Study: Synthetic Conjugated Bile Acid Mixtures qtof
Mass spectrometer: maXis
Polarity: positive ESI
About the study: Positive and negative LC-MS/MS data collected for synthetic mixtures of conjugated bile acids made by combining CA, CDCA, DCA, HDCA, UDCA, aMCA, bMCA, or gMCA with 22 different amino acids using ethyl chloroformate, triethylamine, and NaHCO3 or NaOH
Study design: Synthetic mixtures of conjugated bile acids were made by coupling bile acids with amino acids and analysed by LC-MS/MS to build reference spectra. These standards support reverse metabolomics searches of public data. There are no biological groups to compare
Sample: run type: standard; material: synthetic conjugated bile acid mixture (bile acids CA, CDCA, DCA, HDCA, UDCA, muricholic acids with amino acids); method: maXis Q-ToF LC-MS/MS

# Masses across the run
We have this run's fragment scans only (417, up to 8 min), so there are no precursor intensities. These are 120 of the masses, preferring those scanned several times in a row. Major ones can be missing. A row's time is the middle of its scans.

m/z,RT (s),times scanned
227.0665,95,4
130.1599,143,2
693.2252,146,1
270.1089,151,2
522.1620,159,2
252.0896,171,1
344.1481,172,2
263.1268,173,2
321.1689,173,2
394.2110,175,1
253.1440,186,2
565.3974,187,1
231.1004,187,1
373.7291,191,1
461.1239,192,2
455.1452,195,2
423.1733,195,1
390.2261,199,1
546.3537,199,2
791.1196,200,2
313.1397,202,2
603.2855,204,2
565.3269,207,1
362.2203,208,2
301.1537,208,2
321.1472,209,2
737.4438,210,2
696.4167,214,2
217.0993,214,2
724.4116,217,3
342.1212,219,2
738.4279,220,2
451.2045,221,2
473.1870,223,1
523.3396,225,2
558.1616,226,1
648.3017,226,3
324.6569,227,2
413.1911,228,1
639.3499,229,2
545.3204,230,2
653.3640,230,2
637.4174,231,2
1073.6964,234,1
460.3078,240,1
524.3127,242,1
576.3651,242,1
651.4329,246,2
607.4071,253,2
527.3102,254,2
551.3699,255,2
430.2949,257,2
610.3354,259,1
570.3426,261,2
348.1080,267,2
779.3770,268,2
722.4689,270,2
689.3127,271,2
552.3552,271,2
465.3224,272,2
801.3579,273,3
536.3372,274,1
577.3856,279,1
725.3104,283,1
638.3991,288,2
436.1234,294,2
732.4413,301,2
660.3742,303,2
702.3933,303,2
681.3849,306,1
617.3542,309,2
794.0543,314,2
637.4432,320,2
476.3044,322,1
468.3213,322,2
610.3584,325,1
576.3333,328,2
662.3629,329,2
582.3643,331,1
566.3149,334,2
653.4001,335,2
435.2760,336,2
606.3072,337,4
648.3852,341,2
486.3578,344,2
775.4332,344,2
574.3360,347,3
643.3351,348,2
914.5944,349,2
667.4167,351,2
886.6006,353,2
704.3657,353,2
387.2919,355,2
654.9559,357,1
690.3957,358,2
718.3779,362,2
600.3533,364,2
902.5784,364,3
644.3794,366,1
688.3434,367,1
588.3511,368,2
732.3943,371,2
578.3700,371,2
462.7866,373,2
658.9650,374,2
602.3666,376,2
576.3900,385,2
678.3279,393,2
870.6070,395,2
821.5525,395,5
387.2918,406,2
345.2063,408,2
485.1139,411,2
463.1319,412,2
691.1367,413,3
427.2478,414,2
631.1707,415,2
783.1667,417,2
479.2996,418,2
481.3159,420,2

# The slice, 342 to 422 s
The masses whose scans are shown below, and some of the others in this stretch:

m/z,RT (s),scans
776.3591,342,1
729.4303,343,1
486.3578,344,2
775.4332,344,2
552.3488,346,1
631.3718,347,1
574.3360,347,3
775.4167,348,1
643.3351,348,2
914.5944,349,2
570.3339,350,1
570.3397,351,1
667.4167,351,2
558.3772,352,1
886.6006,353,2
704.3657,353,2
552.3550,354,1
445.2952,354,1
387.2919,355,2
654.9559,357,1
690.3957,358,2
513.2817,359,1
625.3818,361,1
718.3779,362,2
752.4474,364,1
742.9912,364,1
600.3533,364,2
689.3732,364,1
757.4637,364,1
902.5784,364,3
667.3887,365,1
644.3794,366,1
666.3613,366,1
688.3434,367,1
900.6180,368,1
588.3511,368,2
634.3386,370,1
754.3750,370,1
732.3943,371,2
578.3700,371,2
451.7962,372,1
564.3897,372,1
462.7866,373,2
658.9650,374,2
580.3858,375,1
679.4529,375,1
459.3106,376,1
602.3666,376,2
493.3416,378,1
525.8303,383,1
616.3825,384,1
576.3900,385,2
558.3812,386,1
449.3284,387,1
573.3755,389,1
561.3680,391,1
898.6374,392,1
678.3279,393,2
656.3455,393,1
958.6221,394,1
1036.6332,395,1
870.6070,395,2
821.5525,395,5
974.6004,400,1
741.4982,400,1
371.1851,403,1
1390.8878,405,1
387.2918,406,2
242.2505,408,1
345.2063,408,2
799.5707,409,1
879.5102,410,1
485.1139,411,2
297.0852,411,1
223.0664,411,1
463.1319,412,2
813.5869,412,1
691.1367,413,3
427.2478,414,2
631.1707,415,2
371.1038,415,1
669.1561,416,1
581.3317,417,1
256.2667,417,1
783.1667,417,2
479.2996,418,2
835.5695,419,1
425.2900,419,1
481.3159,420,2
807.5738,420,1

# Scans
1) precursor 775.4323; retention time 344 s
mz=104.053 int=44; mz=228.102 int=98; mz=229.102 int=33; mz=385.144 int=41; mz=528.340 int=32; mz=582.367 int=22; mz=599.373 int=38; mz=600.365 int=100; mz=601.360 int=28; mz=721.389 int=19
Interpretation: Unassigned.

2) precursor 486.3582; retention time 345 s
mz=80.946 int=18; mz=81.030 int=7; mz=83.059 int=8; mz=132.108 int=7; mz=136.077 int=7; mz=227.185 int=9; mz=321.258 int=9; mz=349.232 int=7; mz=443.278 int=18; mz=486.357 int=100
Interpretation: Not annotated.

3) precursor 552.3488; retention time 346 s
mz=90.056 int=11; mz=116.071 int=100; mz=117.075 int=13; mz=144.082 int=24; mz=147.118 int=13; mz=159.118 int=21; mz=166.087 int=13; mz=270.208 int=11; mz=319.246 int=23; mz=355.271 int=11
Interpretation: Low-mass fragments fit 147.118 C11H15+, 116.071 C5H10NO2+, 90.056 C3H8NO2+.

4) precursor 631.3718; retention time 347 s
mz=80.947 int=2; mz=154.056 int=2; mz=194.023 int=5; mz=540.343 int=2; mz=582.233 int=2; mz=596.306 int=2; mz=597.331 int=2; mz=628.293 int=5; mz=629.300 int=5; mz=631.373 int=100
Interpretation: Tentative composition C36H52N2NaO6+. This ion alone may not settle the call.

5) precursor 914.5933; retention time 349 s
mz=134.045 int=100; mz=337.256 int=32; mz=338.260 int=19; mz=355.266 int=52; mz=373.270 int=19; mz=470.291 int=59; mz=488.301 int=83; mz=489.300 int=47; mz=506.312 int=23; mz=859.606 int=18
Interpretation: No annotation.

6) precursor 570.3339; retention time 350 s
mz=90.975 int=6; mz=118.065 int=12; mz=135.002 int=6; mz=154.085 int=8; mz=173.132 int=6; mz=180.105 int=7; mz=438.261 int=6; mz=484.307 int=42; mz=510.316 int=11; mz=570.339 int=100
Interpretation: Precursor loses C2H4O2 to 510.316.

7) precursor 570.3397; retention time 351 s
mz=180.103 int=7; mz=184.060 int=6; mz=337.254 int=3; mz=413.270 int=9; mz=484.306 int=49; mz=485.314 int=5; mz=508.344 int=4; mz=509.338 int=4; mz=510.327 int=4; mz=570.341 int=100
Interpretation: [M+H-H2O]+ of C33H49NO8; a weak lead is Ldopa-ca, CC(CCC(=O)NC(Cc1ccc(O)c(O)c1)C(=O)O)C1CCC2C3C(O)CC4CC(O)CCC4(C)C3CC(O)C12C or something close to it. A better scan would help confirm this.

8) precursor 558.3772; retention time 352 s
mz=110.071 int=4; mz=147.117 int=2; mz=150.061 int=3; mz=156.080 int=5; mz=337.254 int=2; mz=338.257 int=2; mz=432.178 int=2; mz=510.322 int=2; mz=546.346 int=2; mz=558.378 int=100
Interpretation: Composition C31H53NNaO6+; not identified further. This ion alone may not settle the call.

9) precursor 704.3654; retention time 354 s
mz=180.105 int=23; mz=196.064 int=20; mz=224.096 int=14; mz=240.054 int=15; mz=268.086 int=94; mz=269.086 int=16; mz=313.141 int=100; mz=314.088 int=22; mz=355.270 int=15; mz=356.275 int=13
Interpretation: Tentative formulas, best first: C34H58NO12S+ 0.10.

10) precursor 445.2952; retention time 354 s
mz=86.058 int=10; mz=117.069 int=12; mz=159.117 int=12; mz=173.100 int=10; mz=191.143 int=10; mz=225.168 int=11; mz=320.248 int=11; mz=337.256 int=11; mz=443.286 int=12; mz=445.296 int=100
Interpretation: Tentative composition C27H41O5+.

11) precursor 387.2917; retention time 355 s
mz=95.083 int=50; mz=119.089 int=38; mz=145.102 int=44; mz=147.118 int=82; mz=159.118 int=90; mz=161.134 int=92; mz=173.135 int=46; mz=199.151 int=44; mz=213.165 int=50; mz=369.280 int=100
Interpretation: Composition C25H39O3+; not identified further. Class: Steroids and steroid derivatives.

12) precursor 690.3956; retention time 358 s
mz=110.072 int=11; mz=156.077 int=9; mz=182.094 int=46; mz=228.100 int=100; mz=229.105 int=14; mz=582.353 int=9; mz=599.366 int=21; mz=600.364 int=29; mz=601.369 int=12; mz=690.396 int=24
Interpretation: Tentative formulas, best first: C43H52N3O5+ 0.12.

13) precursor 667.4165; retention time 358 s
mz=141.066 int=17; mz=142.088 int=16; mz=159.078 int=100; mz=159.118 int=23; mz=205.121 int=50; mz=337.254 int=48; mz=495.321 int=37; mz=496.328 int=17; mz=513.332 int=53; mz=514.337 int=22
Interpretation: Not annotated.

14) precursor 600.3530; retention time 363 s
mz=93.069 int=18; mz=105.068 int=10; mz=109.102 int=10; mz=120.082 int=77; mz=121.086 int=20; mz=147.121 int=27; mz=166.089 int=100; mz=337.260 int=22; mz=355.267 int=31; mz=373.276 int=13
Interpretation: Low-mass fragments fit 120.082 C8H10N+, 109.102 C8H13+.

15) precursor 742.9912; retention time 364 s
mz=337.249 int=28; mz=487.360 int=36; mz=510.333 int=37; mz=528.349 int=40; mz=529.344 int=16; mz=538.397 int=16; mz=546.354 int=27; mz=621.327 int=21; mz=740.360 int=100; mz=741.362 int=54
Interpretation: Unknown.

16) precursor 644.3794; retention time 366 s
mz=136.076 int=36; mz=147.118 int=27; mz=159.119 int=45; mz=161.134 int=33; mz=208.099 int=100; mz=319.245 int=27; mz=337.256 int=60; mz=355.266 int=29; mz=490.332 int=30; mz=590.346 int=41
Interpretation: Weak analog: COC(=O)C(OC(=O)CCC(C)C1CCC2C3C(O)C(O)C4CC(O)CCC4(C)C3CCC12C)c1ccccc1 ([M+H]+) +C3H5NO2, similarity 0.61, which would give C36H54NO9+. Tentative formulas, best first: C36H54NO9+ 0.17. Low-mass fragments fit 161.134 C12H17+, 159.119 C12H15+, 147.118 C11H15+.

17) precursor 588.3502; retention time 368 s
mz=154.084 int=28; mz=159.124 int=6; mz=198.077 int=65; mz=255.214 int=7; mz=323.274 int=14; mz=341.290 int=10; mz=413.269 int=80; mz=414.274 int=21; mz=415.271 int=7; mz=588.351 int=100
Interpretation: Ion C31H51NNaO8+, likely [M+Na]+ of C31H51NO8; structure open. Class: Steroids and steroid derivatives. A better scan would help confirm this.

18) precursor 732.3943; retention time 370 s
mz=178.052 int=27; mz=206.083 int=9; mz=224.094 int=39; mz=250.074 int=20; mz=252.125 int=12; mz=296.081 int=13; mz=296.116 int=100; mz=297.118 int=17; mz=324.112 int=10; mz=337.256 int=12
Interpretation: Tentative formulas, best first: C39H58NO12+ 0.10.

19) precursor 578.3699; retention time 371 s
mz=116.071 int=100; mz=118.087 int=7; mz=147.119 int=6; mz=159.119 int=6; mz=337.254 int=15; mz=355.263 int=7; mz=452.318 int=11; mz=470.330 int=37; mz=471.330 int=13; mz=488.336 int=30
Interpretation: Low-mass fragments fit 147.119 C11H15+, 118.087 C5H12NO2+, 116.071 C5H10NO2+.

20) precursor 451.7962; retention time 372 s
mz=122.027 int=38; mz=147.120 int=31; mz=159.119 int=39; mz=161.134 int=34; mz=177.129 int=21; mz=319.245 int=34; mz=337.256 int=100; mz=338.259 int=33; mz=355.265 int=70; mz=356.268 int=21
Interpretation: Low-mass fragments fit 161.134 C12H17+, 159.119 C12H15+.

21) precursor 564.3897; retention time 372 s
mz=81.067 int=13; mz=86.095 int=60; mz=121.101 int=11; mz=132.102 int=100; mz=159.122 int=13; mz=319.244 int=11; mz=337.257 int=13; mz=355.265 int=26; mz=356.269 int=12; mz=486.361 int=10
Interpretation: Tentative composition C32H54NO7+.

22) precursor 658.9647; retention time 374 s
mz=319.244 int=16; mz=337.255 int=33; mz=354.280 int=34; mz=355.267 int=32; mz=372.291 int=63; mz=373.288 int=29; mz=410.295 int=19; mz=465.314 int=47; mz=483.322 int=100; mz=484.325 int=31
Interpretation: Not annotated.

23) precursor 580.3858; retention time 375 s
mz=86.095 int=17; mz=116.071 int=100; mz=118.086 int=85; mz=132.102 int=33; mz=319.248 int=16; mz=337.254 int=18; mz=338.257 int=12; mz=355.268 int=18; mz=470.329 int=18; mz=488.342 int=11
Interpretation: Low-mass fragments fit 118.086 C5H12NO2+, 116.071 C5H10NO2+.

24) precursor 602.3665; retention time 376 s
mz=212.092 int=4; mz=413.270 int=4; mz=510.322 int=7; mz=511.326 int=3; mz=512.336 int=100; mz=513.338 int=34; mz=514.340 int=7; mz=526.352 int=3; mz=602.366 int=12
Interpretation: Tentative composition C32H53NNaO8+. This ion alone may not settle the call.

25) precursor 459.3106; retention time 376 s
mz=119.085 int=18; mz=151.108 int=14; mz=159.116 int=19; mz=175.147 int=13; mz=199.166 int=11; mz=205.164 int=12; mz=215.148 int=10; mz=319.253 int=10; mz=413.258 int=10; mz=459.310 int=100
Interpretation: Tentative composition C26H44NaO5+. A better scan would help confirm this.

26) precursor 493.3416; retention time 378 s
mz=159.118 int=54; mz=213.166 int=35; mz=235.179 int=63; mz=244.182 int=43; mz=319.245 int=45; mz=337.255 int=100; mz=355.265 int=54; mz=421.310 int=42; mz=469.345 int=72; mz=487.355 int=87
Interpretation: Unassigned.

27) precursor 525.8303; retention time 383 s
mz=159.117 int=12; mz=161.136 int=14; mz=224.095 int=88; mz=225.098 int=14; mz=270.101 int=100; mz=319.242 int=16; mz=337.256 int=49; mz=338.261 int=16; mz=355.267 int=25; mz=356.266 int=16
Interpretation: Unknown.

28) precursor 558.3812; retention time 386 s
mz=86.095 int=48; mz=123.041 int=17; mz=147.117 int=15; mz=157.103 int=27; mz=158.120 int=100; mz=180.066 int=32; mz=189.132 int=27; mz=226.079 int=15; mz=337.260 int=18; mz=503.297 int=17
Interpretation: Low-mass fragments fit 158.120 C8H16NO2+, 157.103 C12H13+.

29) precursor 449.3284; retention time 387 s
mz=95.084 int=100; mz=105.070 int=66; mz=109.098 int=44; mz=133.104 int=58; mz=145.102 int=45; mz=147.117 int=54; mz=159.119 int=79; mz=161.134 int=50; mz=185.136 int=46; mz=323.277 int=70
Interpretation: Tentative composition C27H45O5+.

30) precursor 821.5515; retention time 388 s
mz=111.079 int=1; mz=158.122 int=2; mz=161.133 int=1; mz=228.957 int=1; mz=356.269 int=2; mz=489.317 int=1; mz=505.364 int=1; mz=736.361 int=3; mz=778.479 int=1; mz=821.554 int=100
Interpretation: Tentative composition C48H78NaO9+. A better scan would help confirm this.
Candidates for C48H78O9 [M+Na]+, with the chance of each: CC(CCC(=O)OC1CCC2(C)C(C1)CC(O)C1C2CC(O)C2(C)C(C(C)CCC(=O)O)CCC12)C1CCC2C3C(O)CC4CC(O)CCC4(C)C3CC(O)C12C: 0.23 | not listed: 0.77

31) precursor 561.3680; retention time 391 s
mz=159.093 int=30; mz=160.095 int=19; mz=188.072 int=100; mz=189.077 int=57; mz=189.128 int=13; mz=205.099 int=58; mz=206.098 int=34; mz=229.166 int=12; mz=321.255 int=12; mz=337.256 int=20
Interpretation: Tentative composition C35H49N2O4+. Class: Steroids and steroid derivatives.
Candidates for C35H48N2O4 [M+H]+, with the chance of each: CC(CCC(=O)NC(Cc1c[nH]c2ccccc12)C(=O)O)C1CCC2C3CC=C4CC(O)CCC4(C)C3CCC12C: 0.40 | not listed: 0.60

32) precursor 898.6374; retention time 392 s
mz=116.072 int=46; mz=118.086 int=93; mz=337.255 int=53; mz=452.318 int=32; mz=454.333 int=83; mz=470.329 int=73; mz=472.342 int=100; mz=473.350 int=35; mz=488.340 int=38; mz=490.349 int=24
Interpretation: Low-mass fragments fit 118.086 C5H12NO2+, 116.072 C5H10NO2+.

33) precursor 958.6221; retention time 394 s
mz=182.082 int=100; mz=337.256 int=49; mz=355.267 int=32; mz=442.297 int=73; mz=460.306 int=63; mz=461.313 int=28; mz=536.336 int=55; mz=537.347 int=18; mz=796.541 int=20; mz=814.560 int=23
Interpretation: No annotation.

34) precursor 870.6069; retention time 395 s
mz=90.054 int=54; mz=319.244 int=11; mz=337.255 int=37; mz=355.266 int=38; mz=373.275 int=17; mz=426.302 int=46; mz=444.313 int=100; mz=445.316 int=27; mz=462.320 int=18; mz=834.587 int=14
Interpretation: Precursor loses 2 H2O to 834.587. Low-mass fragments fit 90.054 C3H8NO2+.

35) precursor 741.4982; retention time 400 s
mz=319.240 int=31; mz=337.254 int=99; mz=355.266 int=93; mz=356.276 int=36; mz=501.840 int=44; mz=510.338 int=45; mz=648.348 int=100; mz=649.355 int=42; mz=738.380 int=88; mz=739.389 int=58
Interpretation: Not annotated.

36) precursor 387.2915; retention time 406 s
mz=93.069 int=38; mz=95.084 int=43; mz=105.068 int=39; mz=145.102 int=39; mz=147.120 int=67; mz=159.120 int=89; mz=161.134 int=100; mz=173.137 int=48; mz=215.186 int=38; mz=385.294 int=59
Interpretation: [M+H-2H2O]+ of C25H42O5; probably COC(=O)CCC(C)C1CCC2C3C(O)C(O)C4CC(O)CCC4(C)C3CCC12C or a near isomer.

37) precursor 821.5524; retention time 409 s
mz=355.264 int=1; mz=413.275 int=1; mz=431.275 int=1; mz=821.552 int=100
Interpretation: Ion C48H78NaO9+, likely [M+Na]+ of C48H78O9; structure open. A better scan would help confirm this.
Candidates for C48H78O9 [M+Na]+, with the chance of each: CC(CCC(=O)OC1CCC2(C)C(C1)CC(O)C1C2CC(O)C2(C)C(C(C)CCC(=O)O)CCC12)C1CCC2C3C(O)CC4CC(O)CCC4(C)C3CC(O)C12C: 0.33 | not listed: 0.67

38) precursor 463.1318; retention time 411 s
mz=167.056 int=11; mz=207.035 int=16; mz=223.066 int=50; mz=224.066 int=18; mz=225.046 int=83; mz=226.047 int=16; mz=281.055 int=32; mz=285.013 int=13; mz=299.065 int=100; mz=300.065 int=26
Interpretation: Unknown.

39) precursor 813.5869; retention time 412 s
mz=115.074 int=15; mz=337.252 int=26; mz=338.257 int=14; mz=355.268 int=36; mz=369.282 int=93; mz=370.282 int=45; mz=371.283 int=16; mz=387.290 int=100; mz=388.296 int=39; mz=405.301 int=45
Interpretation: Tentative composition C49H81O9+.
Candidates for C49H80O9 [M+H]+, with the chance of each: COC(=O)CCC(C)C1CCC2C3C(O)CC4CC(OC(=O)CCC(C)C5CCC6C7C(O)CC8CC(O)CCC8(C)C7CC(O)C56C)CCC4(C)C3CC(O)C12C: 0.16 | not listed: 0.84

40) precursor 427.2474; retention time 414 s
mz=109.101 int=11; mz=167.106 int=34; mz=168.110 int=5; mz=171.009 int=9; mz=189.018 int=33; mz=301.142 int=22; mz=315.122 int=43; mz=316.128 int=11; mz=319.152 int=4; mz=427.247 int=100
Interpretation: Ion C24H36NaO5+, likely [M+Na]+ of C24H36O5; structure open.
Candidates for C24H36O5 [M+Na]+, with the chance of each: CCCCC(CC)COC(=O)c1ccccc1C(=O)OCC(CC)CCC(C)=O (in silico): 0.08 | 2-O-octanoyl 1-O-octyl benzene-1,2-dicarboxylate, CCCCCCCCOC(=O)c1ccccc1C(=O)OC(=O)CCCCCCC: 0.05 | not listed: 0.87

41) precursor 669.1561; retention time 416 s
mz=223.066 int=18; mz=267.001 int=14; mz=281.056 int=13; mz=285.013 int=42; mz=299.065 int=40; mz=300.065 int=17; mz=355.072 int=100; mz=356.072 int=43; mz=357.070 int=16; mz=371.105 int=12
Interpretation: Reads as siloxane background ion.

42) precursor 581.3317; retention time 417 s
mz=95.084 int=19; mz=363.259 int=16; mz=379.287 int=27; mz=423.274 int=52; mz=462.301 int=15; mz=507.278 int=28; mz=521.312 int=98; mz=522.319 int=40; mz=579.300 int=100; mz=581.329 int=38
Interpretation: Ion C29H50NaO10+, likely [M+Na]+ of C29H50O10; structure open. A better scan would help confirm this.

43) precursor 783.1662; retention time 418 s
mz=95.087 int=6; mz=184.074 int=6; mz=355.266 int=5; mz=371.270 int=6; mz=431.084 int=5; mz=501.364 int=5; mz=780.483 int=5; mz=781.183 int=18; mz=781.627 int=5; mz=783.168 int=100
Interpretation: Low-mass fragments fit 95.087 C7H11+.

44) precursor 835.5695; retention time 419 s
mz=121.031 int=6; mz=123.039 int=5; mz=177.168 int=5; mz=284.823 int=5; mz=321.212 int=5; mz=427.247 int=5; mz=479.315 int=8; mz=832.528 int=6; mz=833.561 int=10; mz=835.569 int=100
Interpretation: Tentative composition C49H80NaO9+. This ion alone may not settle the call.

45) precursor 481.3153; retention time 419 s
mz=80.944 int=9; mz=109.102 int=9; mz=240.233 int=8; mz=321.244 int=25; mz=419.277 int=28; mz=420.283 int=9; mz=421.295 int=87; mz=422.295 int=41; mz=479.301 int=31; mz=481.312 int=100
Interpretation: Precursor loses C2H4O2 to 421.295. Low-mass fragments fit 109.102 C8H13+.

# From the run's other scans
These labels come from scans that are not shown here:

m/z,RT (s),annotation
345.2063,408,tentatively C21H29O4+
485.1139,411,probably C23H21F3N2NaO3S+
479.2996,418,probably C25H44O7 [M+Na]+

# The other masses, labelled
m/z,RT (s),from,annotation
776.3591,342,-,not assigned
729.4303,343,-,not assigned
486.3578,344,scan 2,not assigned
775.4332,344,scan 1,not assigned
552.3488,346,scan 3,not assigned
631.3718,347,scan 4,tentatively C36H52N2NaO6+
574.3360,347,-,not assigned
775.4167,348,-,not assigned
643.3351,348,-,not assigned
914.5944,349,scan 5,not assigned
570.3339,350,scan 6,not assigned
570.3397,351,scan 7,"tentatively Ldopa-ca or an isomer, C33H49NO8 [M+H-H2O]+"
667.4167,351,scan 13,not assigned
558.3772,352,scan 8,probably C31H53NNaO6+
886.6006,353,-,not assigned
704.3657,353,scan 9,not assigned
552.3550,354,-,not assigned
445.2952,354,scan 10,tentatively C27H41O5+
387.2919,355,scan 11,C25H39O3+
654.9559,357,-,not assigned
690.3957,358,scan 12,not assigned
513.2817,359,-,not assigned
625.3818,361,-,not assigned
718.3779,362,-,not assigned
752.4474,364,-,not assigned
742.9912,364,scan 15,not assigned
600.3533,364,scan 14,not assigned
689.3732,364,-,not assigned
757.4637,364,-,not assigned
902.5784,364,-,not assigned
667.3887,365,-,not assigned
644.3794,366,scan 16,not assigned
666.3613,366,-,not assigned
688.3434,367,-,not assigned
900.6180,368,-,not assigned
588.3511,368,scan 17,probably C31H51NO8 [M+Na]+
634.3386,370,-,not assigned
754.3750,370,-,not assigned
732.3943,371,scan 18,not assigned
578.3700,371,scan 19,not assigned
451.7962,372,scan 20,not assigned
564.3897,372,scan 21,tentatively C32H54NO7+
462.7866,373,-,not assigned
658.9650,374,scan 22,not assigned
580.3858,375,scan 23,not assigned
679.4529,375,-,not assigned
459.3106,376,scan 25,tentatively C26H44NaO5+
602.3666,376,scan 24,tentatively C32H53NNaO8+
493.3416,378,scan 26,not assigned
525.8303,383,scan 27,not assigned
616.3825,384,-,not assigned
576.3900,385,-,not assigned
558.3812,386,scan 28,not assigned
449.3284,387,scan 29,tentatively C27H45O5+
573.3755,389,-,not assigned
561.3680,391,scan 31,tentatively C35H49N2O4+
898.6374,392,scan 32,not assigned
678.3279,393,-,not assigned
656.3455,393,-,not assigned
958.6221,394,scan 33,not assigned
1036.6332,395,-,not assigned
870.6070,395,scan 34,not assigned
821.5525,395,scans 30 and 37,probably C48H78O9 [M+Na]+
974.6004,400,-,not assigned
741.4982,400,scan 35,not assigned
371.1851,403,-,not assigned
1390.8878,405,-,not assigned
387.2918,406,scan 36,"likely COC(=O)CCC(C)C1CCC2C3C(O)C(O)C4CC(O)CCC4(C)C3CCC12C or an isomer, C25H42O5 [M+H-2H2O]+"
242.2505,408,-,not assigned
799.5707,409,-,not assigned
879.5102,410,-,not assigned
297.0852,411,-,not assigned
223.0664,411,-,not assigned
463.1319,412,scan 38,not assigned
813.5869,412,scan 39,tentatively C49H81O9+
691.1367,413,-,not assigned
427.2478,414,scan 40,probably C24H36O5 [M+Na]+
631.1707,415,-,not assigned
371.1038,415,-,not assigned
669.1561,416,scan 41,probably a siloxane background ion
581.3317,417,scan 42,probably C29H50O10 [M+Na]+
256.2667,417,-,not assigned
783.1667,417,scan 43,not assigned
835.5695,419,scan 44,tentatively C49H80NaO9+
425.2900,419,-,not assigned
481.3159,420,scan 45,not assigned
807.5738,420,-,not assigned